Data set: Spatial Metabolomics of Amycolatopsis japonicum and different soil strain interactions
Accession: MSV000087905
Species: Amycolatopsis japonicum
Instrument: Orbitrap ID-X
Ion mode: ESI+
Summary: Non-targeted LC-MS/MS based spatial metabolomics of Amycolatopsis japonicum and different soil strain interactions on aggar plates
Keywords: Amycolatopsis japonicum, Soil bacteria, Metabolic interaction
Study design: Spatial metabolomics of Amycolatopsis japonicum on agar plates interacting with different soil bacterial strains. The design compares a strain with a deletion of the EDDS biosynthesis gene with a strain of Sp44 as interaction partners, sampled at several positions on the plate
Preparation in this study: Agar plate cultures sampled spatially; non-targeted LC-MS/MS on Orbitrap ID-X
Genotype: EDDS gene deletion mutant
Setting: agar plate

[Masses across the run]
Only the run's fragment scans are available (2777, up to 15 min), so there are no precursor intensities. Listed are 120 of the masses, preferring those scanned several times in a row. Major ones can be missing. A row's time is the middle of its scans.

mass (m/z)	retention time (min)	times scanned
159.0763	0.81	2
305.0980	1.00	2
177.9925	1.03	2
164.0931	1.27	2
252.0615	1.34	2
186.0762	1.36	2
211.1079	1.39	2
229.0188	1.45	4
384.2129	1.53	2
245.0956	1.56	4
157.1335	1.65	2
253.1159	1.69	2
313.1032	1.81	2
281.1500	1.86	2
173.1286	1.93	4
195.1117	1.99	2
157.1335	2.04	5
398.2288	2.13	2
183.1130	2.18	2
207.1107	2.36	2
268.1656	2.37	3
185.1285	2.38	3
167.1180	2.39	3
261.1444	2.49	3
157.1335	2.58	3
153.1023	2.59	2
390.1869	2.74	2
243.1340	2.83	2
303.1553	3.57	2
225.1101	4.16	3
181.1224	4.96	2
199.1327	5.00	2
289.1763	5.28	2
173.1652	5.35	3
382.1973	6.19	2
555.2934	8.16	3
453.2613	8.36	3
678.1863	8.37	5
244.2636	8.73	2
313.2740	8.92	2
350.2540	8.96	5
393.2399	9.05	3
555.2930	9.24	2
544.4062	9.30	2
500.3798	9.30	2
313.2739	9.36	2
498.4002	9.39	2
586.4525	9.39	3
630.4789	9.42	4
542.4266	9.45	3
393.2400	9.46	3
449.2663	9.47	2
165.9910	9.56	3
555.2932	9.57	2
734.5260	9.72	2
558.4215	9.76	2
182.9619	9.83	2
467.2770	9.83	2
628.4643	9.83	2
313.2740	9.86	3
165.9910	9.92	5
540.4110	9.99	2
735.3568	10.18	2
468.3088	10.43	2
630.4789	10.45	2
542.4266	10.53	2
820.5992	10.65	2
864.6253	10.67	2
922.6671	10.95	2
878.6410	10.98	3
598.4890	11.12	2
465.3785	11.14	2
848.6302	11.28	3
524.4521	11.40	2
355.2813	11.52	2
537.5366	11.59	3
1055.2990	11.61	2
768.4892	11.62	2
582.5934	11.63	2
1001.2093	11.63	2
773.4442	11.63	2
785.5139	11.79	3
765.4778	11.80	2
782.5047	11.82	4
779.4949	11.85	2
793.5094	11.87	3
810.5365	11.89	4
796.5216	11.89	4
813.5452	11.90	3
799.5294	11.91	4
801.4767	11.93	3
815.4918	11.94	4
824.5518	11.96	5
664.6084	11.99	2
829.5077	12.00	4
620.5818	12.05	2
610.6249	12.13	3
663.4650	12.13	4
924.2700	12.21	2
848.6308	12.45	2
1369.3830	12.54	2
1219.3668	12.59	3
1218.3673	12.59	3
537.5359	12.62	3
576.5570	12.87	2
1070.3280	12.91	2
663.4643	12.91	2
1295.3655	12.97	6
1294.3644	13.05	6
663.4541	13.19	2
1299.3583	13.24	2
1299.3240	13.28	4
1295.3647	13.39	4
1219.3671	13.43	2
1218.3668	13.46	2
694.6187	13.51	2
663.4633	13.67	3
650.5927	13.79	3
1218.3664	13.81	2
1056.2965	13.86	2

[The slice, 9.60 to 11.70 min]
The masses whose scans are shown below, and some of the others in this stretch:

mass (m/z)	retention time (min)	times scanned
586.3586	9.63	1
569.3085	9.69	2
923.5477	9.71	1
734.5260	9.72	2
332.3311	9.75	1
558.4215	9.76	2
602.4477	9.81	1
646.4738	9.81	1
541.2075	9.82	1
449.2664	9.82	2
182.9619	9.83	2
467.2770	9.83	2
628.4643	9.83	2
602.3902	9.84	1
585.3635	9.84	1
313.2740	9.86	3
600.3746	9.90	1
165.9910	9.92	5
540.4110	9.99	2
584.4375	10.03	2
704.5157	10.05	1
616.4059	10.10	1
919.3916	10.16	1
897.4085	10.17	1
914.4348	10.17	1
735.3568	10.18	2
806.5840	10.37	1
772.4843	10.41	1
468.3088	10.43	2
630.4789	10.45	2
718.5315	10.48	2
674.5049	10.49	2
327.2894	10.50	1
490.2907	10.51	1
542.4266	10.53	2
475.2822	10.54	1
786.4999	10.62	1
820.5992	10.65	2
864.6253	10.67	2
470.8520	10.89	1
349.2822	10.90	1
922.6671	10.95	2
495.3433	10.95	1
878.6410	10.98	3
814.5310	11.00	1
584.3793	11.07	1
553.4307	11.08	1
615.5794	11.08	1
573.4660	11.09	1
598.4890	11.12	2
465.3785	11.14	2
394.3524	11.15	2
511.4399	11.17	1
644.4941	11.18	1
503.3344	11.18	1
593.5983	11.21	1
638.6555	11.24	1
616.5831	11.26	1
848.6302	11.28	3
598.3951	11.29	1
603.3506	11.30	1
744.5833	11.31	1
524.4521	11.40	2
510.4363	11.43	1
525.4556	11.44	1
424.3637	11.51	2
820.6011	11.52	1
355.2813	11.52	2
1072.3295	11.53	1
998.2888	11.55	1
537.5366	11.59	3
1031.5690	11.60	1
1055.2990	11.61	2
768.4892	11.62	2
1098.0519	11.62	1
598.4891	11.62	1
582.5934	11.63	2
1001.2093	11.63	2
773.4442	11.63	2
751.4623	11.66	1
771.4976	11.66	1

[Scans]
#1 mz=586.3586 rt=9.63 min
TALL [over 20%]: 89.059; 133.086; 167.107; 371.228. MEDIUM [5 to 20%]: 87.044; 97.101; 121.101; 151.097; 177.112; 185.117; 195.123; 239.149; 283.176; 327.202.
Ion formula probably C30H52NO10+.
Annotated peaks:
m/z 371.228 C16H35O9+
m/z 327.202 C14H31O8+
m/z 283.176 C12H27O7+
m/z 239.149 C10H23O6+
m/z 195.123 C8H19O5+
m/z 185.117 C10H17O3+
m/z 177.112 C8H17O4+
m/z 167.107 C10H15O2+
m/z 151.097 C6H15O4+
m/z 133.086 C6H13O3+
m/z 121.101 C9H13+
m/z 97.101 C7H13+
m/z 89.059 C4H9O2+
m/z 87.044 C4H7O2+

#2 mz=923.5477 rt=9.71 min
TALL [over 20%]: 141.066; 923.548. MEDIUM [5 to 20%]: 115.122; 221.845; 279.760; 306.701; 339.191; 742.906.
By mass alone: 141.066 C6H9N2O2+, 115.122 C6H15N2+.

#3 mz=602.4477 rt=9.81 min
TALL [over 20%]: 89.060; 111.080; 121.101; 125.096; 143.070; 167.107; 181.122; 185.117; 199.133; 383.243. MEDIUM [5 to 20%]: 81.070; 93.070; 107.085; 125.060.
C29H64NO11+; most likely C29H60O11 as [M+NH4]+. No structure assigned. Likely class: Organooxygen compounds. A better scan would help confirm this.
Annotated peaks:
m/z 199.133 C11H19O3+
m/z 185.117 C10H17O3+
m/z 181.122 C11H17O2+
m/z 167.107 C10H15O2+
m/z 143.070 C7H11O3+
m/z 125.096 C8H13O+
m/z 125.060 C7H9O2+
m/z 121.101 C9H13+
m/z 111.080 C7H11O+
m/z 107.085 C8H11+
m/z 93.070 C7H9+
m/z 89.060 C4H9O2+
m/z 81.070 C6H9+
Chance of each structure for C29H60O11 [M+NH4]+:
0.44 CCCCCCCCCOCCOCCOCCOCCOCCOCCOCCOCCOCCOCCO
0.56 other

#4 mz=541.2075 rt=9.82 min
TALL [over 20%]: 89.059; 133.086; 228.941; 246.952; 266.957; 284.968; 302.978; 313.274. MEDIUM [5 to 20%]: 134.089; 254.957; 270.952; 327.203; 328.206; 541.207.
By mass alone: 133.086 C6H13O3+, 89.059 C4H9O2+. Often a marker: 133.086 (polyethylene glycol unit), 89.059 (polyethylene glycol unit); isomers are possible. Ranked ion formulas (unconfirmed): C23H39KN2O8P+ 0.11.

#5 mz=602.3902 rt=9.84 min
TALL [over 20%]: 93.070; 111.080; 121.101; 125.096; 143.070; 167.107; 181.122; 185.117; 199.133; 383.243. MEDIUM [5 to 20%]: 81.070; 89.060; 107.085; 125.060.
Tentatively CCC(O)CC1CCC(C(C)C(=O)OC(C)CC2CCC(C(C)C(=O)OC(C)CC3CCC(C(C)C(=O)O)O3)O2)O1 or a related isomer (C31H52O10, [M+NH4]+).
Annotated peaks:
m/z 383.243 C21H35O6+
m/z 199.133 C11H19O3+
m/z 185.117 C10H17O3+
m/z 181.122 C11H17O2+
m/z 167.107 C10H15O2+
m/z 143.070 C7H11O3+
m/z 125.096 C8H13O+
m/z 125.060 C7H9O2+
m/z 121.101 C9H13+
m/z 111.080 C7H11O+
m/z 107.085 C8H11+
m/z 93.070 C7H9+
m/z 89.060 C4H9O2+
m/z 81.070 C6H9+
Chance of each structure for C31H52O10 [M+NH4]+:
0.21 CCC(O)CC1CCC(C(C)C(=O)OC(C)CC2CCC(C(C)C(=O)OC(C)CC3CCC(C(C)C(=O)O)O3)O2)O1
0.79 other

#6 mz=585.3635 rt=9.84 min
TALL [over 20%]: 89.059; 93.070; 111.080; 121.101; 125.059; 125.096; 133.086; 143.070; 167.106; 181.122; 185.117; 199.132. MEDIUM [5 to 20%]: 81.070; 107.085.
Appears at about the same time as scan 5, and the two masses fit one molecule, C31H52O10, as [M+NH4]+ there and [M+H]+ here. Tentatively CCC(O)CC1CCC(C(C)C(=O)OC(C)CC2CCC(C(C)C(=O)OC(C)CC3CCC(C(C)C(=O)O)O3)O2)O1 or a related isomer (C31H52O10, [M+H]+). Likely class: Carboxylic acids and derivatives.
Annotated peaks:
m/z 199.132 C11H19O3+
m/z 185.117 C10H17O3+
m/z 181.122 C11H17O2+
m/z 167.106 C10H15O2+
m/z 143.070 C7H11O3+
m/z 133.086 C6H13O3+
m/z 125.096 C8H13O+
m/z 125.059 C7H9O2+
m/z 121.101 C9H13+
m/z 111.080 C7H11O+
m/z 107.085 C8H11+
m/z 93.070 C7H9+
m/z 89.059 C4H9O2+
m/z 81.070 C6H9+
Chance of each structure for C31H52O10 [M+H]+:
0.32 CCC(O)CC1CCC(C(C)C(=O)OC(C)CC2CCC(C(C)C(=O)OC(C)CC3CCC(C(C)C(=O)O)O3)O2)O1
0.68 other

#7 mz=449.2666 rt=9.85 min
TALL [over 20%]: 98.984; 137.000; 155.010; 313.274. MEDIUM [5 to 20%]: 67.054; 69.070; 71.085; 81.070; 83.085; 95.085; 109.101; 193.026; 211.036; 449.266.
By mass alone: 109.101 C8H13+, 95.085 C7H11+, 83.085 C6H11+, 81.070 C6H9+, 71.085 C5H11+, 69.070 C5H9+, 67.054 C5H7+. Ranked ion formulas (unconfirmed): C22H42O7P+ 0.42.

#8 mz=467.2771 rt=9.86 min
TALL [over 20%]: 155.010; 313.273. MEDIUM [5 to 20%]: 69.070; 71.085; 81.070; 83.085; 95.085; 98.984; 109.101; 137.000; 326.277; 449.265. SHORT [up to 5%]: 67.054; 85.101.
Ion formula probably C22H44O8P+.
Annotated peaks:
m/z 449.265 C22H42O7P+ (H2O lost)
m/z 313.273 C19H37O3+
m/z 155.010 C3H8O5P+
m/z 137.000 C3H6O4P+
m/z 109.101 C8H13+
m/z 98.984 H4O4P+
m/z 95.085 C7H11+
m/z 85.101 C6H13+
m/z 83.085 C6H11+
m/z 81.070 C6H9+
m/z 71.085 C5H11+
m/z 69.070 C5H9+
m/z 67.054 C5H7+

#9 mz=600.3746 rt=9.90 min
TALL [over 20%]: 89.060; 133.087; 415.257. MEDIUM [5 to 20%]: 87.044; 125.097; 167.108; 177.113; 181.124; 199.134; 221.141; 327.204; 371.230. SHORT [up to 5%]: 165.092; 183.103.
Composition C31H54NO10+; not identified further. A better scan would help confirm this.
Annotated peaks:
m/z 415.257 C21H37NO7+•
m/z 133.087 C6H13O3+
m/z 125.097 C8H13O+
m/z 89.060 C4H9O2+
m/z 87.044 C4H7O2+

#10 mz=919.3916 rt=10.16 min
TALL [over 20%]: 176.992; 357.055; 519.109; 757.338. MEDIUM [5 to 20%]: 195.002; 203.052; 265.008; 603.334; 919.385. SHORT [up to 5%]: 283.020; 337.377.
Ion formula probably C37H69NaO22P+.
Annotated peaks:
m/z 919.385 C37H69NaO22P+ precursor
m/z 757.338 C31H59NaO17P+
m/z 265.008 C6H11NaO8P+
m/z 203.052 C6H12NaO6+
m/z 195.002 C3H9NaO6P+
m/z 176.992 C3H7NaO5P+
Chance of each structure for C37H69O22P [M+Na]+:
0.25 LPIM2(16:0/0:0), CCCCCCCCCCCCCCCC(=O)OCC(O)COP(=O)(O)OC1C(OC2OC(CO)C(O)C(O)C2O)C(O)C(O)C(O)C1OC1OC(CO)C(O)C(O)C1O
0.75 other

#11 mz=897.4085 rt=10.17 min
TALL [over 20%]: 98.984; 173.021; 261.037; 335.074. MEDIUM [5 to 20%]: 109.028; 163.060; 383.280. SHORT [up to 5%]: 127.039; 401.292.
Ion formula probably C37H70O22P+.
Annotated peaks:
m/z 383.280 C22H39O5+
m/z 261.037 C6H14O9P+
m/z 173.021 C3H10O6P+
m/z 163.060 C6H11O5+
m/z 109.028 C6H5O2+
m/z 98.984 H4O4P+
Chance of each structure for C37H69O22P [M+H]+:
0.37 LPIM2(16:0/0:0), CCCCCCCCCCCCCCCC(=O)OCC(O)COP(=O)(O)OC1C(OC2OC(CO)C(O)C(O)C2O)C(O)C(O)C(O)C1OC1OC(CO)C(O)C(O)C1O
0.63 other

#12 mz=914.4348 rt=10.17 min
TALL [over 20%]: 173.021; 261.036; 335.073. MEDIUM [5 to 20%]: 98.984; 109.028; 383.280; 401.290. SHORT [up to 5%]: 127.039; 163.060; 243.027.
Ion formula probably C37H73NO22P+.
Annotated peaks:
m/z 401.290 C22H41O6+
m/z 383.280 C22H39O5+
m/z 335.073 C9H20O11P+
m/z 261.036 C6H14O9P+
m/z 173.021 C3H10O6P+
m/z 109.028 C6H5O2+
m/z 98.984 H4O4P+
Chance of each structure for C37H69O22P [M+NH4]+:
0.19 LPIM2(16:0/0:0), CCCCCCCCCCCCCCCC(=O)OCC(O)COP(=O)(O)OC1C(OC2OC(CO)C(O)C(O)C2O)C(O)C(O)C(O)C1OC1OC(CO)C(O)C(O)C1O
0.81 other

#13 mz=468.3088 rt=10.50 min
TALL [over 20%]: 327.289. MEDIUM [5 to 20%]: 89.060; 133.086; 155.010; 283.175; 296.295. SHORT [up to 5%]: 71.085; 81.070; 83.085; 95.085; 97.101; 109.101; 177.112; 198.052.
Lipid: LPE 17:0 (C22H46NO7P, [M+H]+).
Annotated peaks:
m/z 327.289 C20H39O3+
m/z 296.295 C19H38NO+
m/z 155.010 C3H8O5P+
m/z 133.086 C6H13O3+
m/z 95.085 C7H11+
m/z 89.060 C4H9O2+

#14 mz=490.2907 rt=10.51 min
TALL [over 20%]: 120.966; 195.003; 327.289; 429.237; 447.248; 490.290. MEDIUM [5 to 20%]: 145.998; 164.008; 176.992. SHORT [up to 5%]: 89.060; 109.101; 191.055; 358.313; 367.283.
Elutes with scan 13, and together they fit one molecule, C22H46NO7P, as [M+H]+ there and [M+Na]+ here. A weak lead: LPE 17:0, C22H46NO7P, [M+Na]+.
Annotated peaks:
m/z 490.290 C22H46NNaO7P+ precursor
m/z 447.248 C20H41NaO7P+ (C2H5N lost)
m/z 429.237 C20H39NaO6P+ (C2H7NO lost)
m/z 327.289 C20H39O3+
m/z 195.003 C3H9NaO6P+
m/z 176.992 C3H7NaO5P+
m/z 164.008 C2H8NNaO4P+
m/z 145.998 C2H6NNaO3P+

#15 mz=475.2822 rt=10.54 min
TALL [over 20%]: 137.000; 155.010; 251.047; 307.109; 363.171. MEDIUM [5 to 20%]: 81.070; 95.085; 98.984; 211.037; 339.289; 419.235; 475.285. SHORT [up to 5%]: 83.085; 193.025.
By mass alone: 95.085 C7H11+, 81.070 C6H9+. Ranked ion formulas (unconfirmed): C24H44O7P+ 0.31.

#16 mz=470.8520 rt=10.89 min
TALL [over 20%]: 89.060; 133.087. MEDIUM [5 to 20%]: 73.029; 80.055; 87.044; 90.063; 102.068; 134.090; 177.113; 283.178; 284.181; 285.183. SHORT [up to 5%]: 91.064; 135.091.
By mass alone: 89.060 C4H9O2+, 87.044 C4H7O2+, 73.029 C3H5O2+. Often a marker: 89.060 (polyethylene glycol unit); isomers are possible.

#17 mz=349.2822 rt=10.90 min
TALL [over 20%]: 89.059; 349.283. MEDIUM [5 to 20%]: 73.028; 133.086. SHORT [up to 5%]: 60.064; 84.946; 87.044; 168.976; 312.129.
By mass alone: 133.086 C6H13O3+, 89.059 C4H9O2+, 87.044 C4H7O2+, 73.028 C3H5O2+. Often a marker: 133.086 (polyethylene glycol unit), 89.059 (polyethylene glycol unit); isomers are possible.

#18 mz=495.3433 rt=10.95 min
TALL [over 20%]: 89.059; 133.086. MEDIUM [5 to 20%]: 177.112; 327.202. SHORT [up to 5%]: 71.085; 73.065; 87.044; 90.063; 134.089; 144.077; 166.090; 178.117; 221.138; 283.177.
By mass alone: 133.086 C6H13O3+, 89.059 C4H9O2+. Often a marker: 133.086 (polyethylene glycol unit), 89.059 (polyethylene glycol unit); isomers are possible.

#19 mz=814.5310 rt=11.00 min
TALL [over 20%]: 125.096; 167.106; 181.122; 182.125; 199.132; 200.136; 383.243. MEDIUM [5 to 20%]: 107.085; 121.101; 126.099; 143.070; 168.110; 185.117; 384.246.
Tentatively CCC(O)CC1CCC(C(C)C(=O)OC(CC)CC2CCC(C(C)C(=O)OC(C)CC3CCC(C(C)C(=O)OC(CC)CC4CCC(C(C)C(=O)O)O4)O3)O2)O1 or a related isomer (C43H72O13, [M+NH4]+). Likely class: Carboxylic acids and derivatives.
Annotated peaks:
m/z 383.243 C21H35O6+
m/z 199.132 C11H19O3+
m/z 185.117 C10H17O3+
m/z 181.122 C11H17O2+
m/z 167.106 C10H15O2+
m/z 143.070 C7H11O3+
m/z 125.096 C8H13O+
m/z 121.101 C9H13+
m/z 107.085 C8H11+

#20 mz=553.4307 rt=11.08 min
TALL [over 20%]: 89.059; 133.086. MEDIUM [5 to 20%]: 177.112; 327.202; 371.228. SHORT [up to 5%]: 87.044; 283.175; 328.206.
C29H61O9+; most likely C29H60O9 as [M+H]+. No structure assigned.
Annotated peaks:
m/z 371.228 C16H35O9+
m/z 327.202 C14H31O8+
m/z 177.112 C8H17O4+
m/z 133.086 C6H13O3+
m/z 89.059 C4H9O2+
m/z 87.044 C4H7O2+
Chance of each structure for C29H60O9 [M+H]+:
0.14 CCCCCCCCCCCC(C)OCCOCCOCCOCCOCCOCCOCCOCCO
0.11 CCCCCCCCCCCCCOCCOCCOCCOCCOCCOCCOCCOCCO
0.75 other

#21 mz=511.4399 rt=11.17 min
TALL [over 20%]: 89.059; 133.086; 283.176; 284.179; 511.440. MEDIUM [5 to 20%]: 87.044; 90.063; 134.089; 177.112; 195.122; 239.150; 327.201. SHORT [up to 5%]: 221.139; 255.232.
C27H60NO7+; most likely C27H56O7 as [M+NH4]+. No structure assigned. The selected precursor is its M+1 isotope peak.

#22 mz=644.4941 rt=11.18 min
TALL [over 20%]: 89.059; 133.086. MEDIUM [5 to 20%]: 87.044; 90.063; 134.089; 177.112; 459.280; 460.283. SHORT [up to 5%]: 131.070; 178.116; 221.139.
C32H70NO11+; most likely C32H66O11 as [M+NH4]+. No structure assigned. Likely class: Organooxygen compounds.
Annotated peaks:
m/z 459.280 C20H43O11+
m/z 177.112 C8H17O4+
m/z 133.086 C6H13O3+
m/z 89.059 C4H9O2+
m/z 87.044 C4H7O2+
Chance of each structure for C32H66O11 [M+NH4]+:
0.37 CCCCCCCCCCCCOCCOCCOCCOCCOCCOCCOCCOCCOCCOCCO
0.06 CC(C)CC(C)CC(CC(C)C)OCCOCCOCCOCCOCCOCCOCCOCCOCCOCCO
0.04 CCCCCCCCCCC(C)OCCOCCOCCOCCOCCOCCOCCOCCOCCOCCO (in silico)
0.53 other

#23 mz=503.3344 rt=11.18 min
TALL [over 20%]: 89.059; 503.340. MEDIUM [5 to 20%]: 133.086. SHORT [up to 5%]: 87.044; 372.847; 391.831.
By mass alone: 133.086 C6H13O3+, 89.059 C4H9O2+, 87.044 C4H7O2+. Often a marker: 133.086 (polyethylene glycol unit), 89.059 (polyethylene glycol unit); isomers are possible. Ranked ion formulas (unconfirmed): C28H48NaO6+ 0.14.

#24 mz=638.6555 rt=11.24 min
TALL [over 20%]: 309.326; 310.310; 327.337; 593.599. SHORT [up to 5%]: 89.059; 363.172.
Ranked ion formulas (unconfirmed): C40H84N3O2+ 0.37.

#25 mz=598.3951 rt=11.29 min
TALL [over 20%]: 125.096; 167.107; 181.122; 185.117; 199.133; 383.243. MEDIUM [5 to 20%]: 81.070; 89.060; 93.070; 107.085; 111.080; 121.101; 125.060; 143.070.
Likely ADC toxin 1, CCC1CC2CCC(O2)C(C)C(=O)OC(CC)CC2CCC(O2)C(C)C(=O)OC(C)CC2CCC(O2)C(C)C(=O)O1 (C32H52O9, [M+NH4]+).
Annotated peaks:
m/z 383.243 C21H35O6+
m/z 199.133 C11H19O3+
m/z 185.117 C10H17O3+
m/z 181.122 C11H17O2+
m/z 167.107 C10H15O2+
m/z 143.070 C7H11O3+
m/z 125.096 C8H13O+
m/z 125.060 C7H9O2+
m/z 121.101 C9H13+
m/z 111.080 C7H11O+
m/z 107.085 C8H11+
m/z 93.070 C7H9+
m/z 81.070 C6H9+
Chance of each structure for C32H52O9 [M+NH4]+:
0.76 ADC toxin 1, CCC1CC2CCC(O2)C(C)C(=O)OC(CC)CC2CCC(O2)C(C)C(=O)OC(C)CC2CCC(O2)C(C)C(=O)O1
0.24 other

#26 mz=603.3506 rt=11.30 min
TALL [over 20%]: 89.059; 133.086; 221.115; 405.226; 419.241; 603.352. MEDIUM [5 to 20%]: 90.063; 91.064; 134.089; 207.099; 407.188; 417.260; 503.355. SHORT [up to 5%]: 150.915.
Elutes with scan 25, and together they fit one molecule, C32H52O9, as [M+NH4]+ there and [M+Na]+ here. Tentatively ADC toxin 1, CCC1CC2CCC(O2)C(C)C(=O)OC(CC)CC2CCC(O2)C(C)C(=O)OC(C)CC2CCC(O2)C(C)C(=O)O1 (C32H52O9, [M+Na]+). Likely class: Macrolides and analogues.
Annotated peaks:
m/z 603.352 C32H52NaO9+ precursor
m/z 417.260 C23H38NaO5+
m/z 221.115 C11H18NaO3+
m/z 207.099 C10H16NaO3+
Chance of each structure for C32H52O9 [M+Na]+:
0.65 ADC toxin 1, CCC1CC2CCC(O2)C(C)C(=O)OC(CC)CC2CCC(O2)C(C)C(=O)OC(C)CC2CCC(O2)C(C)C(=O)O1
0.35 other

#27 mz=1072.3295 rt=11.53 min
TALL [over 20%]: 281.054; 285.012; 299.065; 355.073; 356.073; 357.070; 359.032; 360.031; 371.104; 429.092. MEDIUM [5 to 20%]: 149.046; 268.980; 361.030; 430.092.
By mass alone: 149.046 C6H5N4O+.

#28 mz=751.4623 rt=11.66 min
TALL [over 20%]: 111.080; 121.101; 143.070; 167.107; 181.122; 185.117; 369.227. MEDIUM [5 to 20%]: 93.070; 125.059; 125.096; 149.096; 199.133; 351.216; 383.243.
C41H66O12, seen as [M+H]+. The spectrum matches Monactin, CCC1CC2CCC(O2)C(C)C(=O)OC(C)CC2CCC(O2)C(C)C(=O)OC(C)CC2CCC(O2)C(C)C(=O)OC(C)CC2CCC(O2)C(C)C(=O)O1 (MSI level 2).
Annotated peaks:
m/z 383.243 C21H35O6+
m/z 369.227 C20H33O6+
m/z 351.216 C20H31O5+
m/z 199.133 C11H19O3+
m/z 185.117 C10H17O3+
m/z 181.122 C11H17O2+
m/z 167.107 C10H15O2+
m/z 149.096 C10H13O+
m/z 143.070 C7H11O3+
m/z 125.096 C8H13O+
m/z 125.059 C7H9O2+
m/z 121.101 C9H13+
m/z 111.080 C7H11O+
m/z 93.070 C7H9+

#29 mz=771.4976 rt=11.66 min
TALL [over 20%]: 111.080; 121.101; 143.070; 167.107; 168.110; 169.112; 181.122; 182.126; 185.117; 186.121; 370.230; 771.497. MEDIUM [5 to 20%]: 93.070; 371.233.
By mass alone: 167.107 C10H15O2+, 143.070 C7H11O3+, 121.101 C9H13+, 111.080 C7H11O+, 93.070 C7H9+.

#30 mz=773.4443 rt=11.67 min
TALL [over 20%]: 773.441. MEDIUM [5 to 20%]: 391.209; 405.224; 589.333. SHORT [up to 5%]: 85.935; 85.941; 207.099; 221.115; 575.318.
Appears at about the same time as scan 28, and together they fit one molecule, C41H66O12, as [M+H]+ there and [M+Na]+ here. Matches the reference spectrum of Monactin. Formula C41H66O12, ion [M+Na]+, structure C1C(C)OC(=O)C(C)C2CCC(CC(C)OC(=O)C(C)C3CCC(CC(C)OC(=O)C(C)C4CCC(CC(CC)OC(=O)C(C)C5CCC1O5)O4)O3)O2.
Annotated peaks:
m/z 773.441 C41H66NaO12+ precursor
m/z 589.333 C31H50NaO9+
m/z 575.318 C30H48NaO9+
m/z 405.224 C21H34NaO6+
m/z 391.209 C20H32NaO6+
m/z 221.115 C11H18NaO3+
m/z 207.099 C10H16NaO3+

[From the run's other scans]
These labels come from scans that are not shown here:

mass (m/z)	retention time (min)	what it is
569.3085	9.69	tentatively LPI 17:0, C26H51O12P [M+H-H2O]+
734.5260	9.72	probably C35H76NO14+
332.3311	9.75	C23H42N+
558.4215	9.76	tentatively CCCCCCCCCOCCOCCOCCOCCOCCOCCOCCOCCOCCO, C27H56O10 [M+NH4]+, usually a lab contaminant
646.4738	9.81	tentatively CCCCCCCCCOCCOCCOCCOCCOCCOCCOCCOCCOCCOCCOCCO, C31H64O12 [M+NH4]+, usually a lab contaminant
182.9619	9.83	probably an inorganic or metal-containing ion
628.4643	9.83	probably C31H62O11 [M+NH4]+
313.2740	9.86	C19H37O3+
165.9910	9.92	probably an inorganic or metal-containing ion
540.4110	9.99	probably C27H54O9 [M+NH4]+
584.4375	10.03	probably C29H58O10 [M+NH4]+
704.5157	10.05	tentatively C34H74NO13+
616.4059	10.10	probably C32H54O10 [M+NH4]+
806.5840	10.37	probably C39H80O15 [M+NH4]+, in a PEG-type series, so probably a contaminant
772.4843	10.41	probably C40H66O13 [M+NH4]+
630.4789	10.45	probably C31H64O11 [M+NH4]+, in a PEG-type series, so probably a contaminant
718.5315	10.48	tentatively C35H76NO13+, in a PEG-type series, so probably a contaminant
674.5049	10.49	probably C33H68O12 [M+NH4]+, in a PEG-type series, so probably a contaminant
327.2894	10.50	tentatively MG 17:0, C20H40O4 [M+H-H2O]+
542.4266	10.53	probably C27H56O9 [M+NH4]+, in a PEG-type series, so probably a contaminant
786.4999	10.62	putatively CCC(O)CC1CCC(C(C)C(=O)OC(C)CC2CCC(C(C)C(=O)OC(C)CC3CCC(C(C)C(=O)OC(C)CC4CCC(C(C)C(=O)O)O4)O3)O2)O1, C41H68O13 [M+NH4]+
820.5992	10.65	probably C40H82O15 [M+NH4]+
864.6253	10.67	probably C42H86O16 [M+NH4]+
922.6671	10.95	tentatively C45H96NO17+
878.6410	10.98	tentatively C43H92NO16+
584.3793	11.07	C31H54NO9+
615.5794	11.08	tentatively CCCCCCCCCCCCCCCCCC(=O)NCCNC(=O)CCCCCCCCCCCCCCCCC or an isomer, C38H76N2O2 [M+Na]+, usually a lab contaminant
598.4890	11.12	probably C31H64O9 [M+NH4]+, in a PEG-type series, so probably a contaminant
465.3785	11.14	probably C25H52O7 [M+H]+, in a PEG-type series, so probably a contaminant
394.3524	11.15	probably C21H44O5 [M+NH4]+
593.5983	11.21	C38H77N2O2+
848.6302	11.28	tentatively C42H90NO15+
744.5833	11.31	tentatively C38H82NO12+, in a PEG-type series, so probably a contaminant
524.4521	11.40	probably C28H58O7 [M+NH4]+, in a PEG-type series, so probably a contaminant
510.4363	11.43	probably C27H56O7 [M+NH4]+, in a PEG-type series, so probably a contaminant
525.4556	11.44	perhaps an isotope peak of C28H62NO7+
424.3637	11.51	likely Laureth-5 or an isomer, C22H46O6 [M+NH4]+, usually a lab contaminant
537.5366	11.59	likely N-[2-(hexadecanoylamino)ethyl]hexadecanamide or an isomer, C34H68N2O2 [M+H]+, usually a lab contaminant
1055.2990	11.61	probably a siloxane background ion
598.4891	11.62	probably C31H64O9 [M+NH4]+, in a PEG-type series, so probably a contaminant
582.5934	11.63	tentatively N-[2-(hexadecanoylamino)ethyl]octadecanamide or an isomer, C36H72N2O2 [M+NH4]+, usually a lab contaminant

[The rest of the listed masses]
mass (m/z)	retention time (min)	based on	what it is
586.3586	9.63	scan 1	tentatively C30H52NO10+
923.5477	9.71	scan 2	no label
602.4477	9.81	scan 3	probably C29H60O11 [M+NH4]+
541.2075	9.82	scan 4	no label
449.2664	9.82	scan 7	no label
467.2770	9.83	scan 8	tentatively C22H44O8P+
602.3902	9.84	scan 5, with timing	probably [M+NH4]+ of the molecule that gives 585.3635 (C31H52O10)
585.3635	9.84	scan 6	tentatively CCC(O)CC1CCC(C(C)C(=O)OC(C)CC2CCC(C(C)C(=O)OC(C)CC3CCC(C(C)C(=O)O)O3)O2)O1 or an isomer, C31H52O10 [M+H]+
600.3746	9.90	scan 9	probably C31H54NO10+
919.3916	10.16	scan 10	tentatively C37H69NaO22P+
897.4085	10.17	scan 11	tentatively C37H70O22P+
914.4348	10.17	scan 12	tentatively C37H73NO22P+
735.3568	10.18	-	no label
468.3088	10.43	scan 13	LPE 17:0, C22H46NO7P [M+H]+
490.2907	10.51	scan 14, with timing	probably [M+Na]+ of the molecule that gives 468.3088 (LPE 17:0)
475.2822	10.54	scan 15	no label
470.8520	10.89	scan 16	no label
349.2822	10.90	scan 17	no label
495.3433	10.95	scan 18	no label
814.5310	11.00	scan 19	tentatively CCC(O)CC1CCC(C(C)C(=O)OC(CC)CC2CCC(C(C)C(=O)OC(C)CC3CCC(C(C)C(=O)OC(CC)CC4CCC(C(C)C(=O)O)O4)O3)O2)O1 or an isomer, C43H72O13 [M+NH4]+
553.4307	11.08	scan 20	probably C29H60O9 [M+H]+, in a PEG-type series, so probably a contaminant
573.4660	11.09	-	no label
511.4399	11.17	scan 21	perhaps an isotope peak of C27H60NO7+
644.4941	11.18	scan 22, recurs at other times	probably C32H66O11 [M+NH4]+ (perhaps background, or a peak's tail)
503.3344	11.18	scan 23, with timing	probably [M+K]+ of the molecule that gives 465.3785 (C25H52O7), in a PEG-type series, so probably a contaminant
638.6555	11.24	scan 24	no label
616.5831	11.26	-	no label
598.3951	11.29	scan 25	likely ADC toxin 1, C32H52O9 [M+NH4]+
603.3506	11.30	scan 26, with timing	probably [M+Na]+ of the molecule that gives 598.3951 (likely ADC toxin 1)
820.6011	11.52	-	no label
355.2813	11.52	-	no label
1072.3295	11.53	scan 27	no label
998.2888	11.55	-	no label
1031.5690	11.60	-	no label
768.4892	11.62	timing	probably [M+NH4]+ of the molecule that gives 751.4623 (putatively Monactin)
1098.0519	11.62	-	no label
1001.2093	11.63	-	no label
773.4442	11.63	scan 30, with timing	probably [M+Na]+ of the molecule that gives 751.4623 (putatively Monactin)
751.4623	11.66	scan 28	putatively Monactin, C41H66O12 [M+H]+
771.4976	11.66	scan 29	no label

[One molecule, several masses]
- At 9.84 min, 2 masses probably come from one molecule, tentatively CCC(O)CC1CCC(C(C)C(=O)OC(C)CC2CCC(C(C)C(=O)OC(C)CC3CCC(C(C)C(=O)O)O3)O2)O1 or an isomer (C31H52O10): 585.3635 [M+H]+ and 602.3902 [M+NH4]+.
- At 10.43 min, 2 masses probably come from one molecule, LPE 17:0 (C22H46NO7P): 468.3088 [M+H]+ and 490.2907 [M+Na]+.
- At 11.14 min, 2 masses probably come from one molecule, C25H52O7, in a PEG-type series, so probably a contaminant: 465.3785 [M+H]+ and 503.3344 [M+K]+.
- At 11.29 min, 2 masses probably come from one molecule, likely ADC toxin 1 (C32H52O9): 598.3951 [M+NH4]+ and 603.3506 [M+Na]+.
- At 11.66 min, 3 masses probably come from one molecule, putatively Monactin (C41H66O12): 751.4623 [M+H]+, 773.4442 [M+Na]+ and 768.4892 [M+NH4]+.